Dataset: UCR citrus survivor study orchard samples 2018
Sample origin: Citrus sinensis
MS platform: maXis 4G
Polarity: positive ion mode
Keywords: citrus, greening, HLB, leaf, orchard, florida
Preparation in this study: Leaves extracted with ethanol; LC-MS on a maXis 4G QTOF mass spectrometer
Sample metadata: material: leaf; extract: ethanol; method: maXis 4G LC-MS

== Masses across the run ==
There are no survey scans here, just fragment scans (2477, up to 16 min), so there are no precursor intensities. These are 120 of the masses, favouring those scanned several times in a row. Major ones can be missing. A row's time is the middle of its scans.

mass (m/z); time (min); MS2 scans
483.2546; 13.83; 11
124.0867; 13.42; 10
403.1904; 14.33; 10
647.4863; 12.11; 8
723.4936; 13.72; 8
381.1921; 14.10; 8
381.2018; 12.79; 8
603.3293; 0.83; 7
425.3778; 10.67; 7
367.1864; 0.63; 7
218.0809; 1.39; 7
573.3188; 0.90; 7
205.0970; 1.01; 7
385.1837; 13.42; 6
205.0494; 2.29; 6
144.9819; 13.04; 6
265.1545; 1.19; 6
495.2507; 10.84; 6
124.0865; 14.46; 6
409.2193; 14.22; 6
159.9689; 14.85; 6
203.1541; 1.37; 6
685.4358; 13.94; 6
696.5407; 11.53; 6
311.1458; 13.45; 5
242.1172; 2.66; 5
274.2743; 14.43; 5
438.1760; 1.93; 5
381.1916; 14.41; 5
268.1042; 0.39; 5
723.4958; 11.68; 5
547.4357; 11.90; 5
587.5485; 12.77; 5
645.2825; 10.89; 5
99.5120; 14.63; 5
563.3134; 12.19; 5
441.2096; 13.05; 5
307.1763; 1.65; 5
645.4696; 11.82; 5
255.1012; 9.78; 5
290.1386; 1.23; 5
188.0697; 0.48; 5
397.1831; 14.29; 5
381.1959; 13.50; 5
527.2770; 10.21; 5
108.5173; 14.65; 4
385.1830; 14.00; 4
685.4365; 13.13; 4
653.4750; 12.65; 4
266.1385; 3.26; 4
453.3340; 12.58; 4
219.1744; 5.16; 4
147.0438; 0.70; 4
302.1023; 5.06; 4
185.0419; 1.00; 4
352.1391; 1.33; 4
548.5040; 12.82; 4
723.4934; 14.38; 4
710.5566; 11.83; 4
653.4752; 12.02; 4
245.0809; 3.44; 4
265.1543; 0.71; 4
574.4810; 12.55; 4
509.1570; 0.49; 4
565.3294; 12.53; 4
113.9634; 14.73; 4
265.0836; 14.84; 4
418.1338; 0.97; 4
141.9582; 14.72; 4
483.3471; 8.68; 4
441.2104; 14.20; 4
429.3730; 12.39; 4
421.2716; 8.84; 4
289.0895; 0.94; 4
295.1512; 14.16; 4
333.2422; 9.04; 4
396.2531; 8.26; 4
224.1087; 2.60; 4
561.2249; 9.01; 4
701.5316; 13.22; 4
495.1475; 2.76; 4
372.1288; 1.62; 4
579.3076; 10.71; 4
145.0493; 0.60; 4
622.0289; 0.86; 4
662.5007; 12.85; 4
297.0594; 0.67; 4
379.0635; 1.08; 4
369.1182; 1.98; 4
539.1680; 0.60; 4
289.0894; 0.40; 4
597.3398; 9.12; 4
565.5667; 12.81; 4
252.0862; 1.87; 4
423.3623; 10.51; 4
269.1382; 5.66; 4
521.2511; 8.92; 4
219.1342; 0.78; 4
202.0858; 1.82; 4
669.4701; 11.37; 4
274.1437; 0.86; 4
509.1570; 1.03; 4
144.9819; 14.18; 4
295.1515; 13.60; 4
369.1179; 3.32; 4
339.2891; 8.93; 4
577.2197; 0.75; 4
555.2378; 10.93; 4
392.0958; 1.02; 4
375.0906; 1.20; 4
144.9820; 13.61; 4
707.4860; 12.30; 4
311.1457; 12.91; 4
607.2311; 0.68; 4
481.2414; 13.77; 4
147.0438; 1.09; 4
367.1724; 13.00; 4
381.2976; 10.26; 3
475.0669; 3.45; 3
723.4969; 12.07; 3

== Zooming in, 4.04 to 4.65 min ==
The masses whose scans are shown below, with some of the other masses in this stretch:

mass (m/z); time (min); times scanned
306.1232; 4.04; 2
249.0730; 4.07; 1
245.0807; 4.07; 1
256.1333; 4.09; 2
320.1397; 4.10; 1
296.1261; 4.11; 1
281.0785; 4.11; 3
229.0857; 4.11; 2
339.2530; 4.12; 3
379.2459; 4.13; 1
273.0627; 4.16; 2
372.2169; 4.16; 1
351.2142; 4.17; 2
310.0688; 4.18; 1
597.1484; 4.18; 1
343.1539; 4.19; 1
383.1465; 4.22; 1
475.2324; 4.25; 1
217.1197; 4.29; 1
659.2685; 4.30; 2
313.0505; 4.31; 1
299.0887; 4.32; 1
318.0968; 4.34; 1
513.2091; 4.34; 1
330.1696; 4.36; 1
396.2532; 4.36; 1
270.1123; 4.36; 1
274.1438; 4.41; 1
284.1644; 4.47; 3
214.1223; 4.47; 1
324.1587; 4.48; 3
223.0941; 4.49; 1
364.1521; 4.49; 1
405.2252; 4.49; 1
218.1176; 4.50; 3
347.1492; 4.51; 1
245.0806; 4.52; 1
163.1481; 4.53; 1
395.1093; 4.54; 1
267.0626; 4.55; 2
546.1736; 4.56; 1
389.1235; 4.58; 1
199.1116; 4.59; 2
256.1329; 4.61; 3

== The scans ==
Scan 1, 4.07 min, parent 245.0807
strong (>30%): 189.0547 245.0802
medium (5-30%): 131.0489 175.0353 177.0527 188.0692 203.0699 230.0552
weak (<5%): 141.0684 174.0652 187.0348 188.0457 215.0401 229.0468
The ion is C14H13O4+. Confidence 1.00.
Peak formulas, by exact mass: 131.0489 C9H7O+; 188.0457 C11H8O3+•; 189.0547 C11H9O3+ loss of C3H4O; 203.0699 C12H11O3+ loss of C2H2O
Chance of each structure for C14H12O4 [M+H]+: 7-methoxy-8-[(E)-3-oxobut-1-enyl]chromen-2-one, COc1ccc2ccc(=O)oc2c1C=CC(C)=O (20%); Suberenone, COc1cc2oc(=O)ccc2cc1C=CC(C)=O (6%); 8-acetyl-7-hydroxy-6-prop-2-enylchromen-2-one, C=CCc1cc2ccc(=O)oc2c(C(C)=O)c1O (5%); something else (69%)

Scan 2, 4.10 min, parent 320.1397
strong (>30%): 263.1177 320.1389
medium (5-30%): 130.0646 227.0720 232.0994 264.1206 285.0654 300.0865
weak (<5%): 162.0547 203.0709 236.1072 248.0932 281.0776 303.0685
Likely formula C19H17N3O2 ([M+H]+, ion C19H18N3O2+). Confidence 0.91.
Peak formulas, by exact mass: 130.0646 C9H8N+; 162.0547 C9H8NO2+; 227.0720 C17H9N+•; 232.0994 C16H12N2+•; 236.1072 C16H14NO+ loss of C3H4N2O; 263.1177 C17H15N2O+ loss of C2H3NO; 320.1389 precursor

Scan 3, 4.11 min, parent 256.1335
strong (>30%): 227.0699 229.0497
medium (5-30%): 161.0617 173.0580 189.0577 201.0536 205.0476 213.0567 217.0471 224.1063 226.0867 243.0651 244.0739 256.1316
Probably not a sample metabolite as such: calcium adduct ion, CaC10H22N3O2+. Confidence 0.67.

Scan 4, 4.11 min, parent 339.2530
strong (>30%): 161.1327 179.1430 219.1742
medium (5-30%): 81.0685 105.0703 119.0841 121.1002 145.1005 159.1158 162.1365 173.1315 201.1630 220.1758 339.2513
Likely formula C20H34O4 ([M+H]+, ion C20H35O4+). Confidence 0.91.
Peak formulas, by exact mass: 105.0703 C8H9+; 121.1002 C9H13+; 145.1005 C11H13+; 159.1158 C12H15+; 161.1327 C12H17+; 173.1315 C13H17+; 179.1430 C12H19O+; 219.1742 C15H23O+; 339.2513 precursor

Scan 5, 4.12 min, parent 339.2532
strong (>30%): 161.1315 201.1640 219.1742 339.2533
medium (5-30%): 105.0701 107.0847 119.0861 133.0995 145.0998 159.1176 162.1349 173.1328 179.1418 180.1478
Likely formula C20H34O4 ([M+H]+, ion C20H35O4+). Confidence 0.91.
Peak formulas, by exact mass: 105.0701 C8H9+; 107.0847 C8H11+; 119.0861 C9H11+; 161.1315 C12H17+; 173.1328 C13H17+; 179.1418 C12H19O+; 219.1742 C15H23O+; 339.2533 precursor

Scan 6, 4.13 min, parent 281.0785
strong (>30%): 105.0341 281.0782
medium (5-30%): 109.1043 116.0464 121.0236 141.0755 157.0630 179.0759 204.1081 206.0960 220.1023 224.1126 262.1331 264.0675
Best ion formula, uncertain: C15H14NaO4+.

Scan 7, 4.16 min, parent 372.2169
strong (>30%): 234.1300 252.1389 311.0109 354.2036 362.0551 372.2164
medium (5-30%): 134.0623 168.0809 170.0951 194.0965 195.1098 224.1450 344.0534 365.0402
Best ion formula, uncertain: C22H30NO4+.

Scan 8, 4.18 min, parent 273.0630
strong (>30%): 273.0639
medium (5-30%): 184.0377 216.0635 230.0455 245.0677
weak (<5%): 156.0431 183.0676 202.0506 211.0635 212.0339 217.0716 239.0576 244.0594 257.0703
Neutral losses: CO to 245.0677.

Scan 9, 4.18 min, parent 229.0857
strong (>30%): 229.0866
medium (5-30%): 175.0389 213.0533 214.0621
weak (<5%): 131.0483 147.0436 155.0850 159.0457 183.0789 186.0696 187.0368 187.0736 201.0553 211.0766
Likely formula C14H12O3 ([M+H]+, ion C14H13O3+). Confidence 0.95.
Peak formulas, by exact mass: 131.0483 C9H7O+ loss of C5H6O2; 147.0436 C9H7O2+ loss of C5H6O; 155.0850 C12H11+ loss of C2H2O3; 175.0389 C10H7O3+ loss of C4H6; 213.0533 C13H9O3+ loss of CH4; 214.0621 C13H10O3+•; 229.0866 precursor
Chance of each structure for C14H12O3 [M+H]+: Seselin, CC1(C)C=Cc2c(ccc3ccc(=O)oc23)O1 (19%); Xanthyletin, CC1(C)C=Cc2cc3ccc(=O)oc3cc2O1 (11%); something else (70%)

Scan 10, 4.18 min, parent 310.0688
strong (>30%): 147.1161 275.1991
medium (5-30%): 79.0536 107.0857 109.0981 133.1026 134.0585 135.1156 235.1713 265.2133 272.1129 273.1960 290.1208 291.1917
Small ions: 107.0857 C8H11+, 79.0536 C6H7+.

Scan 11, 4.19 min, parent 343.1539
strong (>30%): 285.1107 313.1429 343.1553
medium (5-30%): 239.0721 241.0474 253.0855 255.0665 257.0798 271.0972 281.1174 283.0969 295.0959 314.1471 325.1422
Likely formula C20H22O5 ([M+H]+, ion C20H23O5+). Confidence 0.97.
Peak formulas, by exact mass: 253.0855 C16H13O3+ loss of C4H10O2; 257.0798 C15H13O4+ loss of C5H10O; 271.0972 C16H15O4+ loss of C4H8O; 281.1174 C18H17O3+ loss of C2H6O2; 283.0969 C17H15O4+ loss of C3H8O; 285.1107 C17H17O4+ loss of C3H6O; 295.0959 C18H15O4+; 313.1429 C19H21O4+ loss of CH2O; 325.1422 C20H21O4+ loss of H2O; 343.1553 precursor

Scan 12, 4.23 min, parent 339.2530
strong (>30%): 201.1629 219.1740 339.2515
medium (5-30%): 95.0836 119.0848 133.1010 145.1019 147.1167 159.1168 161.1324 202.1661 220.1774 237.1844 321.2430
Likely formula C20H34O4 ([M+H]+, ion C20H35O4+). Confidence 0.93.
Peak formulas, by exact mass: 119.0848 C9H11+; 133.1010 C10H13+; 147.1167 C11H15+; 159.1168 C12H15+; 161.1324 C12H17+; 219.1740 C15H23O+; 237.1844 C15H25O2+; 321.2430 C20H33O3+ loss of H2O; 339.2515 precursor

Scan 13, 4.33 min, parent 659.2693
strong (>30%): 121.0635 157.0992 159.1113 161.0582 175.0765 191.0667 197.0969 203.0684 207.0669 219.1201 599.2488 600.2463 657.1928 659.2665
Neutral losses: C2H4O2 to 599.2488.

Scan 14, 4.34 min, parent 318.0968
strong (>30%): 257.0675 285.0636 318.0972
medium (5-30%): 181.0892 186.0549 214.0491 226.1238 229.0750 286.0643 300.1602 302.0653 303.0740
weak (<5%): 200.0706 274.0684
Likely formula C16H15NO6 ([M+H]+, ion C16H16NO6+). Confidence 0.97. Class: Quinolines and derivatives.
Peak formulas, by exact mass: 181.0892 C13H11N+•; 186.0549 C11H8NO2+; 200.0706 C12H10NO2+; 214.0491 C12H8NO3+; 257.0675 C14H11NO4+•; 285.0636 C15H11NO5+•; 302.0653 C15H12NO6+ loss of CH4; 303.0740 C15H13NO6+•; 318.0972 precursor

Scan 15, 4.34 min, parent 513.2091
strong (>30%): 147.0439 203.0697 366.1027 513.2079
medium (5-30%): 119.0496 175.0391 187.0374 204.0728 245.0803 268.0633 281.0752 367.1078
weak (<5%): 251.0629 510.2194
Best ion formula, uncertain: C26H34NaO9+. This scan alone may not settle the call. Confidence 0.82.
Peak formulas, by exact mass: 119.0496 C8H7O+; 147.0439 C9H7O2+; 175.0391 C10H7O3+; 203.0697 C12H11O3+; 245.0803 C14H13O4+; 513.2079 precursor

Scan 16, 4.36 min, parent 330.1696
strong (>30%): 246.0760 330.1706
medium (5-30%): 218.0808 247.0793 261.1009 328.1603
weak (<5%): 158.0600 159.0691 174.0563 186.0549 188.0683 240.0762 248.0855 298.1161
Best ion formula, uncertain: C19H24NO4+. Confidence 0.88.
Peak formulas, by exact mass: 218.0808 C12H12NO3+; 246.0760 C13H12NO4+ loss of C6H12; 330.1706 precursor

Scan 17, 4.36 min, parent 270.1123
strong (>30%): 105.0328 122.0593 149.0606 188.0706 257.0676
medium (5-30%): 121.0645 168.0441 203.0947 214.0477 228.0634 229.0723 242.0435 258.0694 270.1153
Likely formula C16H15NO3 ([M+H]+, ion C16H16NO3+). Confidence 0.78.
Peak formulas, by exact mass: 105.0328 C7H5O+; 121.0645 C8H9O+; 122.0593 C7H8NO+; 168.0441 C11H6NO+; 188.0706 C11H10NO2+ loss of C5H6O

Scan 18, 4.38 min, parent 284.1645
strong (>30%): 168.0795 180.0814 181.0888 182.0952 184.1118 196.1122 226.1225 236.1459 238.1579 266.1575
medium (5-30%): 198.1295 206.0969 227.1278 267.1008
The ion is C18H22NO2+. Confidence 1.00.
Peak formulas, by exact mass: 168.0795 C12H10N+; 180.0814 C13H10N+; 181.0888 C13H11N+•; 182.0952 C13H12N+; 184.1118 C13H14N+; 196.1122 C14H14N+ loss of C4H8O2; 206.0969 C15H12N+; 226.1225 C15H16NO+ loss of C3H6O; 238.1579 C17H20N+ loss of CH2O2

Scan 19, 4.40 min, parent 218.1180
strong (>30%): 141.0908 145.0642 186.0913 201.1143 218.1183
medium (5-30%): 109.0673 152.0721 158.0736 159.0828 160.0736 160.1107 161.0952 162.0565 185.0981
Best ion formula, uncertain: C13H16NO2+.

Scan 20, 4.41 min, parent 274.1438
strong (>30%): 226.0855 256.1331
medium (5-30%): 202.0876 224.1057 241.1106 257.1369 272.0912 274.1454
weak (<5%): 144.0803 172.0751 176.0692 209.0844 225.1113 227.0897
Likely formula C16H19NO3 ([M+H]+, ion C16H20NO3+). Confidence 0.98. Class: Quinolines and derivatives.
Peak formulas, by exact mass: 224.1057 C15H14NO+; 226.0855 C14H12NO2+; 256.1331 C16H18NO2+ loss of H2O; 274.1454 precursor
Chance of each structure for C16H19NO3 [M+H]+: COc1c(C=CC(C)(C)O)c(=O)n(C)c2ccccc12 (45%); something else (55%)

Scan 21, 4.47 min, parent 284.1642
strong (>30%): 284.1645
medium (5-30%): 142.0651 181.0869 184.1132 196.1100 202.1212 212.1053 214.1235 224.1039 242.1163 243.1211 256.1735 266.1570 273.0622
Best ion formula, uncertain: C18H22NO2+. This scan alone may not settle the call.

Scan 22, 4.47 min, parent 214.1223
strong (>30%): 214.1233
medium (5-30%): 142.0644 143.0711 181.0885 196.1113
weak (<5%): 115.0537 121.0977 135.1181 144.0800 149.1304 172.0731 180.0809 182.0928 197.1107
Likely formula C14H15NO ([M+H]+, ion C14H16NO+). Confidence 0.74.
Peak formulas, by exact mass: 115.0537 C9H7+ loss of C5H9NO; 142.0644 C10H8N+ loss of C4H8O; 144.0800 C10H10N+ loss of C4H6O; 180.0809 C13H10N+; 181.0885 C13H11N+•; 196.1113 C14H14N+ loss of H2O; 214.1233 precursor

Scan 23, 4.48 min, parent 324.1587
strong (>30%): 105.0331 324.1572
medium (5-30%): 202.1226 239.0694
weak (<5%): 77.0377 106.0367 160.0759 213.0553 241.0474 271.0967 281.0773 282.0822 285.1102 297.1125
Best ion formula, uncertain: C20H22NO3+. This scan alone may not settle the call. Confidence 0.87.
Peak formulas, by exact mass: 105.0331 C7H5O+; 202.1226 C13H16NO+; 239.0694 C15H11O3+ loss of C5H11N; 324.1572 precursor

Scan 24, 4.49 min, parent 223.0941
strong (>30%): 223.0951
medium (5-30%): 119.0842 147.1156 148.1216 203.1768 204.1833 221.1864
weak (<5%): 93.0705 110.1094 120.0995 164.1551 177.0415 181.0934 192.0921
No confident match or formula.

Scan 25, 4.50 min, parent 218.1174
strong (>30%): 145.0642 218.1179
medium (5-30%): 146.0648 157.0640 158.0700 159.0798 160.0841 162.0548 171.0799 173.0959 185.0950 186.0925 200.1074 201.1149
Likely formula C13H15NO2 ([M+H]+, ion C13H16NO2+). Confidence 0.92.
Peak formulas, by exact mass: 145.0642 C10H9O+ loss of C3H7NO; 157.0640 C11H9O+ loss of C2H7NO; 159.0798 C11H11O+ loss of C2H5NO; 162.0548 C9H8NO2+ loss of C4H8; 171.0799 C12H11O+ loss of CH5NO; 173.0959 C12H13O+ loss of CH3NO; 200.1074 C13H14NO+ loss of H2O; 201.1149 C13H15NO+•; 218.1179 precursor

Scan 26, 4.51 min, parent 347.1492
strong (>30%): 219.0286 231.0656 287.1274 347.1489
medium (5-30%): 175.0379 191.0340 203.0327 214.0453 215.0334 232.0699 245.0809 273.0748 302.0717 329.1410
Likely formula C19H22O6 ([M+H]+, ion C19H23O6+). Confidence 0.97. Class: Coumarins and derivatives.
Peak formulas, by exact mass: 175.0379 C10H7O3+; 191.0340 C10H7O4+; 203.0327 C11H7O4+; 215.0334 C12H7O4+; 219.0286 C11H7O5+; 231.0656 C13H11O4+; 245.0809 C14H13O4+; 273.0748 C15H13O5+ loss of C4H10O; 287.1274 C17H19O4+ loss of C2H4O2; 347.1489 precursor

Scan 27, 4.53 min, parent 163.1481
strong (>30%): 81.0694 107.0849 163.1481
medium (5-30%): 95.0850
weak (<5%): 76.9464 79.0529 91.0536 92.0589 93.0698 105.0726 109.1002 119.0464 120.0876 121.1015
The ion is C12H19+. Confidence 1.00.
Peak formulas, by exact mass: 81.0694 C6H9+ loss of C6H10; 91.0536 C7H7+ loss of C5H12; 95.0850 C7H11+ loss of C5H8; 107.0849 C8H11+ loss of C4H8; 121.1015 C9H13+ loss of C3H6; 163.1481 precursor

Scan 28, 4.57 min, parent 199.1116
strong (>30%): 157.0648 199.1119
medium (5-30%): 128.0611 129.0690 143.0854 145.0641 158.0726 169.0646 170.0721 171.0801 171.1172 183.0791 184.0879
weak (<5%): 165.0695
The ion is C14H15O+. Confidence 1.00.
Peak formulas, by exact mass: 128.0611 C10H8+•; 129.0690 C10H9+ loss of C4H6O; 143.0854 C11H11+ loss of C3H4O; 145.0641 C10H9O+ loss of C4H6; 157.0648 C11H9O+ loss of C3H6; 158.0726 C11H10O+•; 165.0695 C13H9+; 169.0646 C12H9O+ loss of C2H6; 170.0721 C12H10O+•; 171.0801 C12H11O+ loss of C2H4; 171.1172 C13H15+ loss of CO; 183.0791 C13H11O+ loss of CH4; 184.0879 C13H12O+•; 199.1119 precursor

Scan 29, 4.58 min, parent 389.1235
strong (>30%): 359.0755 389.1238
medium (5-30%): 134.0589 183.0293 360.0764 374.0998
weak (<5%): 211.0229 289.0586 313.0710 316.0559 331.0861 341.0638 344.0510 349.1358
Likely formula C20H20O8 ([M+H]+, ion C20H21O8+). Confidence 0.95. Class: Flavonoids.
Peak formulas, by exact mass: 183.0293 C8H7O5+; 211.0229 C9H7O6+; 313.0710 C17H13O6+ loss of C3H8O2; 341.0638 C18H13O7+; 359.0755 C18H15O8+ loss of C2H6; 374.0998 C19H18O8+•; 389.1238 precursor

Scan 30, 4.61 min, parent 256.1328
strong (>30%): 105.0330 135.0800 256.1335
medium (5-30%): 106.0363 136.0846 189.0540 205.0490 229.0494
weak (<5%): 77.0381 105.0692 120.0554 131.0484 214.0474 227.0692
The ion is C16H18NO2+. Confidence 1.00. Class: Benzene and substituted derivatives.
Peak formulas, by exact mass: 105.0330 C7H5O+; 105.0692 C8H9+; 135.0800 C9H11O+; 256.1335 precursor

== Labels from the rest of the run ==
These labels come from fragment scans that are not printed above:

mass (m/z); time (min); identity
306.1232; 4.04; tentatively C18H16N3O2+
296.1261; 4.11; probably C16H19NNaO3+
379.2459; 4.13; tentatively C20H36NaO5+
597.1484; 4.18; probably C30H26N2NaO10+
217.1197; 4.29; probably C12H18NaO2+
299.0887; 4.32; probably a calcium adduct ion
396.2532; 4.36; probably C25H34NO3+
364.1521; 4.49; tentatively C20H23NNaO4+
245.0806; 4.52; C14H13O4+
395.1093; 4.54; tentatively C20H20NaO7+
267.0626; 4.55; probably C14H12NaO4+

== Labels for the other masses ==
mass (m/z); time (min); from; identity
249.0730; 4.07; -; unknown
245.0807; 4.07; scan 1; C14H13O4+
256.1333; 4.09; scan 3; probably a calcium adduct ion
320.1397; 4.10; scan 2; probably C19H17N3O2 [M+H]+
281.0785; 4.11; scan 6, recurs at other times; tentatively C15H14NaO4+ (perhaps background, or a peak's tail)
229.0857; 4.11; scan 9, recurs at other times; probably C14H12O3 [M+H]+ (perhaps background, or a peak's tail)
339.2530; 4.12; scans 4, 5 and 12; probably C20H34O4 [M+H]+
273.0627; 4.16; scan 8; unknown
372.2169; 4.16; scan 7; tentatively C22H30NO4+
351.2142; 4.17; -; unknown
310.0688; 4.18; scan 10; unknown
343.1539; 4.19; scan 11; probably C20H22O5 [M+H]+
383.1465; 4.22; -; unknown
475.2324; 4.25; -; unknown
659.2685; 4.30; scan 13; unknown
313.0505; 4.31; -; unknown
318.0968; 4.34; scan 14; probably C16H15NO6 [M+H]+
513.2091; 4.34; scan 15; tentatively C26H34NaO9+
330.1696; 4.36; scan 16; tentatively C19H24NO4+
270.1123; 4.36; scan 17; probably C16H15NO3 [M+H]+
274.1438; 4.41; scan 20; probably C16H19NO3 [M+H]+
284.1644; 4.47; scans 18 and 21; C18H22NO2+
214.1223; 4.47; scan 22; probably C14H15NO [M+H]+
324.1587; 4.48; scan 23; tentatively C20H22NO3+
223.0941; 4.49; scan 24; unknown
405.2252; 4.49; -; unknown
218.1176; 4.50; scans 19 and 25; probably C13H15NO2 [M+H]+
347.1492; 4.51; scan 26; probably C19H22O6 [M+H]+
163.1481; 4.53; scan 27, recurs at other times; C12H19+ (perhaps background, or a peak's tail)
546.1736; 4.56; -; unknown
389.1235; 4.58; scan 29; probably C20H20O8 [M+H]+
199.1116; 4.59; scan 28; C14H15O+
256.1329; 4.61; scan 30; C16H18NO2+